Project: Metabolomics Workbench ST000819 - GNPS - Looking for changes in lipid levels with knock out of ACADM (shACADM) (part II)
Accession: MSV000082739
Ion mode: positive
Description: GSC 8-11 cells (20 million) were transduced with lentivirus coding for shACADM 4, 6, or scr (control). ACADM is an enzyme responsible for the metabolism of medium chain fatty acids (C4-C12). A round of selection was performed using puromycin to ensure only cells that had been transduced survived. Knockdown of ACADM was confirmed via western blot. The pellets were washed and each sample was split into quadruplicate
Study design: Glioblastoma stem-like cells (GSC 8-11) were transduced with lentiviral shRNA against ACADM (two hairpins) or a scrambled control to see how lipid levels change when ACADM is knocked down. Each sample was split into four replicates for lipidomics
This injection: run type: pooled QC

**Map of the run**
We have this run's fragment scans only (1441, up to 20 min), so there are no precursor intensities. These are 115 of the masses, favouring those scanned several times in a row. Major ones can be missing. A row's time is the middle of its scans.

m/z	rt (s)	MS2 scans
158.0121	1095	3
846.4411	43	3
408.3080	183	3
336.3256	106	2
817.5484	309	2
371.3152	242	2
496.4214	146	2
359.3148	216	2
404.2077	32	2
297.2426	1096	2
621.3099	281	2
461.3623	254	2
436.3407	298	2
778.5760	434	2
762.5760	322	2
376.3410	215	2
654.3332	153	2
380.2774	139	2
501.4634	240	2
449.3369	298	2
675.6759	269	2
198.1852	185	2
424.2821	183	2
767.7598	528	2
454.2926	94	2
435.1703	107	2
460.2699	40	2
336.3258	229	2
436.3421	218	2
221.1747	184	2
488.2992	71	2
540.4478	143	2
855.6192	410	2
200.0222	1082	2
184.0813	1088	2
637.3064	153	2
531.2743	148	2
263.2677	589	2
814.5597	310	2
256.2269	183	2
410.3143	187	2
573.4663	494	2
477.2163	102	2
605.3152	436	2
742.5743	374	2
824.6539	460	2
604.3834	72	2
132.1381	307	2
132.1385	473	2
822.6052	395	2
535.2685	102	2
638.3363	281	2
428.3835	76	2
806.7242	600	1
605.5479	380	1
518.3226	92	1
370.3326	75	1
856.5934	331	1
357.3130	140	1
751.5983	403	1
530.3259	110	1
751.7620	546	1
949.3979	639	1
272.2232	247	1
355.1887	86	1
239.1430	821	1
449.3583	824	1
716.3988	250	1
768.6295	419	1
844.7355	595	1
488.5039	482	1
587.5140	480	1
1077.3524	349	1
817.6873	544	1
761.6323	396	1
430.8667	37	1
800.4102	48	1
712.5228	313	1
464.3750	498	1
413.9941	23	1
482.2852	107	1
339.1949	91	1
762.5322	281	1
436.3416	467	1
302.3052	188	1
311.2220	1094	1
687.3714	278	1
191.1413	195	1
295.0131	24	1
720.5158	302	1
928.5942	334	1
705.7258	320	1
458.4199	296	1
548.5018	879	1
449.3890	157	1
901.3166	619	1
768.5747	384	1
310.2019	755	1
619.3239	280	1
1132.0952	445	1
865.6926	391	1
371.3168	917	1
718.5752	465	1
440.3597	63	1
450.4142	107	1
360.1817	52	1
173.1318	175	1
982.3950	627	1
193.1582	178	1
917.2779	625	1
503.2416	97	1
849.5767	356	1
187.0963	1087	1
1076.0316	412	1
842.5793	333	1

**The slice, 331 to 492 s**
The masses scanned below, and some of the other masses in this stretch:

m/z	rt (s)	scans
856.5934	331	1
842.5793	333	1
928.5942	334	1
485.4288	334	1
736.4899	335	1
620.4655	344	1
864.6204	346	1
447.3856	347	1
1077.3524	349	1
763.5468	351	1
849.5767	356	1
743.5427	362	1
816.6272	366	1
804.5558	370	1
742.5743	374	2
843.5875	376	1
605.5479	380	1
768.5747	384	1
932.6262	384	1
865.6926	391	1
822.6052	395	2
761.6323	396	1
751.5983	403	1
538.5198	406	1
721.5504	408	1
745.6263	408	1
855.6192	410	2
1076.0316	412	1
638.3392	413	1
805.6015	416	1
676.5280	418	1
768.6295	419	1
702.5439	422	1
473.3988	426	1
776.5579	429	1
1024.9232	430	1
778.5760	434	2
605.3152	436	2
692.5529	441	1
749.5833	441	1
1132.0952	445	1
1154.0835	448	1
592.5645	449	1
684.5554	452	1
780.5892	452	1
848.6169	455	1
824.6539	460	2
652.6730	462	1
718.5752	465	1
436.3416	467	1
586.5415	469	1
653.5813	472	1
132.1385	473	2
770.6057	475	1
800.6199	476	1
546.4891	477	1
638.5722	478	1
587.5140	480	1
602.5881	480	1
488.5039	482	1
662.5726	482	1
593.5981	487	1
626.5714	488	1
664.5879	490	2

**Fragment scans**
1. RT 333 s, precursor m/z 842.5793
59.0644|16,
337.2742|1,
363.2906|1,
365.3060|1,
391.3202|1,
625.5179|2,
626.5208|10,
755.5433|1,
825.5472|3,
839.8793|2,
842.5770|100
Best ion formula, uncertain: C50H76N5O6+. Another ion of the same compound would help confirm this.

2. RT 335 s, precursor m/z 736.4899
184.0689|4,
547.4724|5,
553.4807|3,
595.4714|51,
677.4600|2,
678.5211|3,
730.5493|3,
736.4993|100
The ion is best explained as C41H71NO8P+.
Peaks: 547.4724 C35H63O4+ (C6H8NO4P lost) | 553.4807 C34H65O5+ (C7H6NO3P lost) | 595.4714 C39H63O4+ (C2H8NO4P lost) | 736.4993 C41H71NO8P+ precursor

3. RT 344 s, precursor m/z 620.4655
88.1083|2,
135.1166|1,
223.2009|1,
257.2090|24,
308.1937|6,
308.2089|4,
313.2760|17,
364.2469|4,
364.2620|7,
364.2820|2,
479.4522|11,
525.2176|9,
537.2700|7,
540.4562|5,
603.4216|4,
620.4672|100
Ion formula C33H67NO7P+; adduct and structure open.

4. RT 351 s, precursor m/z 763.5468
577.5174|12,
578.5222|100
Likely formula C41H79O10P ([M+H]+, ion C41H80O10P+). Likely class: Glycerophospholipids.
Chance of each structure for C41H79O10P [M+H]+: 50% CCCCCCCCC=CCCCCCCCC(=O)OC(COC(=O)CCCCCCCCCCCCCCC)COP(=O)(O)OCC(O)CCO | 50% not listed
Peaks: 577.5174 C37H69O4+ (C4H11O6P lost)

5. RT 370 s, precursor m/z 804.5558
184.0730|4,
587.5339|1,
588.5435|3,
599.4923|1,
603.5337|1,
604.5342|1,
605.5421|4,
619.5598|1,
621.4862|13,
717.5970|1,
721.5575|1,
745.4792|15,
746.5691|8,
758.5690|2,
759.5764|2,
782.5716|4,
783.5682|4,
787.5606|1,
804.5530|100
Probably PC 38:7, C46H78NO8P, as [M+H]+.
Peaks: 184.0730 C5H15NO4P+ | 603.5337 C39H71O4+ | 745.4792 C43H70O8P+ (C3H9N lost) | 804.5530 C46H79NO8P+ precursor

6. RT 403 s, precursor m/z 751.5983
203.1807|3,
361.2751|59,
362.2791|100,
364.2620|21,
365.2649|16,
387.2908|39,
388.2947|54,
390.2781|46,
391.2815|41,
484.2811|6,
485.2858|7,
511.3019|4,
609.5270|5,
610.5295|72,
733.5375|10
Candidate ion formulas, none certain: C40H84N2O8P+, score 0.09. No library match.

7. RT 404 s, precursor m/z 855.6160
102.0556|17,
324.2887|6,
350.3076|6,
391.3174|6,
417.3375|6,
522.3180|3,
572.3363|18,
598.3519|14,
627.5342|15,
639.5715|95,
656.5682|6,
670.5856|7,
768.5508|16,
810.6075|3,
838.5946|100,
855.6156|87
Mass differences fit NH3 to 838.5946. Small ions: 102.0556 C4H8NO2+. Formula: undetermined. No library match.

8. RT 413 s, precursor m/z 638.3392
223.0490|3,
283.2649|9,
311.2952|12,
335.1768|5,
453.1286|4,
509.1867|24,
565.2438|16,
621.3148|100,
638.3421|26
Best ion formula, uncertain: C33H54NO7P2+.
Chance of each structure for C33H50O7P2 [M+NH4]+: 39% CC(C)(C)c1ccc(OP2OCC3(CO2)COP(=O)(Oc2ccc(C(C)(C)C)cc2C(C)(C)C)OC3)c(C(C)(C)C)c1 | 61% not listed
Peaks: 283.2649 C18H35O2+ | 311.2952 C20H39O2+ | 509.1867 C25H35O7P2+ (C8H19N lost) | 565.2438 C29H43O7P2+ (C4H11N lost) | 621.3148 C33H51O7P2+ (NH3 lost) | 638.3421 C33H54NO7P2+ precursor

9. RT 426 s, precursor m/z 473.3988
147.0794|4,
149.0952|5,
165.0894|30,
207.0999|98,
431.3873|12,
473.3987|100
Ion formula C31H53O3+; adduct and structure open. This scan alone may not settle the call.

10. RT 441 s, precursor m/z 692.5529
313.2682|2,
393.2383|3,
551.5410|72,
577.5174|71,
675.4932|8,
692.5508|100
Reads as inorganic or metal-containing ion.

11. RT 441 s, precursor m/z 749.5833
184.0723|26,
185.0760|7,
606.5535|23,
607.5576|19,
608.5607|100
Mass differences fit C2H8NO4P to 608.5607. Candidate ion formulas, none certain: C40H82N2O8P+, score 0.08. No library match.

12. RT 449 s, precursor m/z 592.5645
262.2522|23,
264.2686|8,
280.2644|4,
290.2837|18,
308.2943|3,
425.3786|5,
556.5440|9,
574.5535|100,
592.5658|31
A weak lead: Cer 38:2;O2, C38H73NO3, [M+H]+.
Peaks: 262.2522 C18H32N+ | 264.2686 C18H34N+ | 290.2837 C20H36N+ | 556.5440 C38H70NO+ (2 H2O lost) | 574.5535 C38H72NO2+ (H2O lost) | 592.5658 C38H74NO3+ precursor

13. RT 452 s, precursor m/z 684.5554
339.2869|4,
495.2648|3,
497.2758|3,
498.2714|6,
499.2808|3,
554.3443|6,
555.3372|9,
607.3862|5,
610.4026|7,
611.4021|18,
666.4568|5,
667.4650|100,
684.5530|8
Best ion formula, uncertain: C43H74NO5+. Some main peaks are unassigned, so the spectrum may be mixed.

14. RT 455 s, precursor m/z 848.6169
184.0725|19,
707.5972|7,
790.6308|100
Ion formula C49H87NO8P+; adduct and structure open.

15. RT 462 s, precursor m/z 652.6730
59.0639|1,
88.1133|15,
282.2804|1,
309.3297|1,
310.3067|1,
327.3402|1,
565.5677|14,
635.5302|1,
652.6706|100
Small ions: 88.1133 C5H14N+. Candidate ion formulas, none certain: C46H86N+, score 0.57. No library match.

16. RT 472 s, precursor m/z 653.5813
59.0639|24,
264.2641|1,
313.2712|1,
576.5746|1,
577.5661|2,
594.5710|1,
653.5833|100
Ion formula C39H77N2O5+; adduct and structure open. Another ion of the same compound would help confirm this.

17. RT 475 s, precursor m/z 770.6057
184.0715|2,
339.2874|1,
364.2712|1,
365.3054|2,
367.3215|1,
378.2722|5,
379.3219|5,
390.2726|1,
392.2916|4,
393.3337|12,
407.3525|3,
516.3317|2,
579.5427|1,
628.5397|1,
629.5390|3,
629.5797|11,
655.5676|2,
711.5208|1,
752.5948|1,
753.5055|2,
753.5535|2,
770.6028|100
Ion formula C44H85NO7P+; adduct and structure open. Likely class: Glycerophospholipids.
Peaks: 339.2874 C21H39O3+ | 365.3054 C23H41O3+ | 367.3215 C23H43O3+ | 379.3219 C24H43O3+ | 392.2916 C20H43NO4P+ | 393.3337 C25H45O3+ | 407.3525 C26H47O3+ | 628.5397 C37H75NO4P+ (C7H10O3 lost) | 655.5676 C43H75O4+ | 752.5948 C44H83NO6P+ (H2O lost) | 770.6028 C44H85NO7P+ precursor

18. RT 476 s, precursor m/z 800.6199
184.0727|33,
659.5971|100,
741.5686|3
Ion formula C45H87NO8P+; adduct and structure open. Likely class: Glycerophospholipids.
Peaks: 184.0727 C5H15NO4P+ | 659.5971 C43H79O4+ (C2H8NO4P lost)

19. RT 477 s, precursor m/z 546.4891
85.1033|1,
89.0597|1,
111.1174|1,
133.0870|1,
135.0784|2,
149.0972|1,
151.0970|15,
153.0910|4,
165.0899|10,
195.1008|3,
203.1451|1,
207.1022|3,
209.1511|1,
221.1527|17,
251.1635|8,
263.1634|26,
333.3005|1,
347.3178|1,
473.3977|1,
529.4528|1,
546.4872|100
Ion formula C35H64NO3+; adduct and structure open. Likely class: Prenol lipids.
Peaks: 111.1174 C8H15+ | 149.0972 C10H13O+ | 153.0910 C9H13O2+ | 165.0899 C10H13O2+ | 195.1008 C11H15O3+ | 207.1022 C12H15O3+ | 221.1527 C14H21O2+ | 251.1635 C15H23O3+ | 263.1634 C16H23O3+ | 473.3977 C31H53O3+ (C4H11N lost) | 546.4872 C35H64NO3+ precursor

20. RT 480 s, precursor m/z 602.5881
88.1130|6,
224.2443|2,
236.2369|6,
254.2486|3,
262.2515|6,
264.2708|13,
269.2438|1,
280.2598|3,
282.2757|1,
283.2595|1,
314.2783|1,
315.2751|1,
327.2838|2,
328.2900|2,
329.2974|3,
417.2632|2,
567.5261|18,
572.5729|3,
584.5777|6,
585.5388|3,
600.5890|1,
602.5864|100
Best ion formula, uncertain: C40H76NO2+.

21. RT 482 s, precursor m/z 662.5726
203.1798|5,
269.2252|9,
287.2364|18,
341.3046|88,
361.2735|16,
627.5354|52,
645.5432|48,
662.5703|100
DG 18:0_20:4, C41H72O5, [M+NH4]+; diacylglycerol by its class-specific fragments.
Peaks: 203.1798 C15H23+ | 269.2252 C20H29+ | 287.2364 C20H31O+ | 341.3046 C21H41O3+ | 361.2735 C23H37O3+ | 627.5354 C41H71O4+ (H2O + NH3 lost) | 645.5432 C41H73O5+ (NH3 lost) | 662.5703 C41H76NO5+ precursor

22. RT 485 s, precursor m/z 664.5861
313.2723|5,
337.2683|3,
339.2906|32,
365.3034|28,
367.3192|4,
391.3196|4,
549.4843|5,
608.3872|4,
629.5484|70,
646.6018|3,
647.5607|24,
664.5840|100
DG 18:1_20:2, C41H74O5, [M+NH4]+; diacylglycerol by its class-specific fragments.
Peaks: 313.2723 C19H37O3+ | 339.2906 C21H39O3+ | 365.3034 C23H41O3+ | 367.3192 C23H43O3+ | 391.3196 C25H43O3+ | 549.4843 C35H65O4+ (C6H13NO lost) | 629.5484 C41H73O4+ (H2O + NH3 lost) | 647.5607 C41H75O5+ (NH3 lost) | 664.5840 C41H78NO5+ precursor

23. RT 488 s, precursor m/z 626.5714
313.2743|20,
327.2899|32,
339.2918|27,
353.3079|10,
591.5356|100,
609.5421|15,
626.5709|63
Ion formula C38H76NO5+; adduct and structure open. Likely class: Glycerolipids.
Peaks: 313.2743 C19H37O3+ | 327.2899 C20H39O3+ | 353.3079 C22H41O3+ | 591.5356 C38H71O4+ (H2O + NH3 lost) | 609.5421 C38H73O5+ (NH3 lost) | 626.5709 C38H76NO5+ precursor

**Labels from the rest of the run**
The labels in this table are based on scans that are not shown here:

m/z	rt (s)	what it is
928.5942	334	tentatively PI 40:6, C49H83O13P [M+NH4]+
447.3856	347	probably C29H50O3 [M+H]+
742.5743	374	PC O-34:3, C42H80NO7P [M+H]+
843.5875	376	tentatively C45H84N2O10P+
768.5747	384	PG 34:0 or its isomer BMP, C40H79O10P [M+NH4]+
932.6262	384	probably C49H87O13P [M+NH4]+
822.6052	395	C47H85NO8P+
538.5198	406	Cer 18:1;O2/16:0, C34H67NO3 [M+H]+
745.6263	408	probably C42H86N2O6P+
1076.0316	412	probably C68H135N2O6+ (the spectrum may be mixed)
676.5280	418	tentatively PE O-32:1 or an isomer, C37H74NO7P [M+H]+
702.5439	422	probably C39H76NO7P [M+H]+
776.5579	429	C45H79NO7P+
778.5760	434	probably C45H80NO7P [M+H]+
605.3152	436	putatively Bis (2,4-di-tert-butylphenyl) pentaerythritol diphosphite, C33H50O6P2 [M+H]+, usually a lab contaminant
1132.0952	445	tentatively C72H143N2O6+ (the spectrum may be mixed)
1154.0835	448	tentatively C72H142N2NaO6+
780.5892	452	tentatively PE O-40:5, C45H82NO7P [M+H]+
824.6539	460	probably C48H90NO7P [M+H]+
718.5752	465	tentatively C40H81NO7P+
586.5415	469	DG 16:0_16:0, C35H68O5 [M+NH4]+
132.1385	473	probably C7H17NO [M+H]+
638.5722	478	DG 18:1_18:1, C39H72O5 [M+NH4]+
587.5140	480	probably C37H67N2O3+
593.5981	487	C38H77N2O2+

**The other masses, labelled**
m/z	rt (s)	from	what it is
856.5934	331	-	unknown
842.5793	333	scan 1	tentatively C50H76N5O6+
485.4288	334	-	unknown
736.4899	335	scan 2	C41H71NO8P+
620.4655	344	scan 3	probably C33H67NO7P+
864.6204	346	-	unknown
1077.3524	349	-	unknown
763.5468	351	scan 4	probably C41H79O10P [M+H]+
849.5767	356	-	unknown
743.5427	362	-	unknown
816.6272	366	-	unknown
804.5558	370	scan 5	likely PC 38:7, C46H78NO8P [M+H]+
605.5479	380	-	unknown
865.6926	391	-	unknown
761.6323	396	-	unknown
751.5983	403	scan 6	unknown
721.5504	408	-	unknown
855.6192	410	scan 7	unknown
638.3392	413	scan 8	tentatively C33H54NO7P2+
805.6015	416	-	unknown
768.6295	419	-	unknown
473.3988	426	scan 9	probably C31H53O3+
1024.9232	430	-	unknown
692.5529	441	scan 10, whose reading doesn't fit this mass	unknown
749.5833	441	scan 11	unknown
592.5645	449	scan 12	tentatively Cer 38:2;O2, C38H73NO3 [M+H]+
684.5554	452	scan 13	tentatively C43H74NO5+ (the spectrum may be mixed)
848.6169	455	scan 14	probably C49H87NO8P+
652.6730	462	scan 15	unknown
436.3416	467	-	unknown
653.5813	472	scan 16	probably C39H77N2O5+
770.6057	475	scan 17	C44H85NO7P+
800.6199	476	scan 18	C45H87NO8P+
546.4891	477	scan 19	C35H64NO3+
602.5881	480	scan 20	tentatively C40H76NO2+
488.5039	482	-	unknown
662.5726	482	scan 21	DG 18:0_20:4, C41H72O5 [M+NH4]+
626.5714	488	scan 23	C38H76NO5+
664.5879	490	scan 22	DG 18:1_20:2, C41H74O5 [M+NH4]+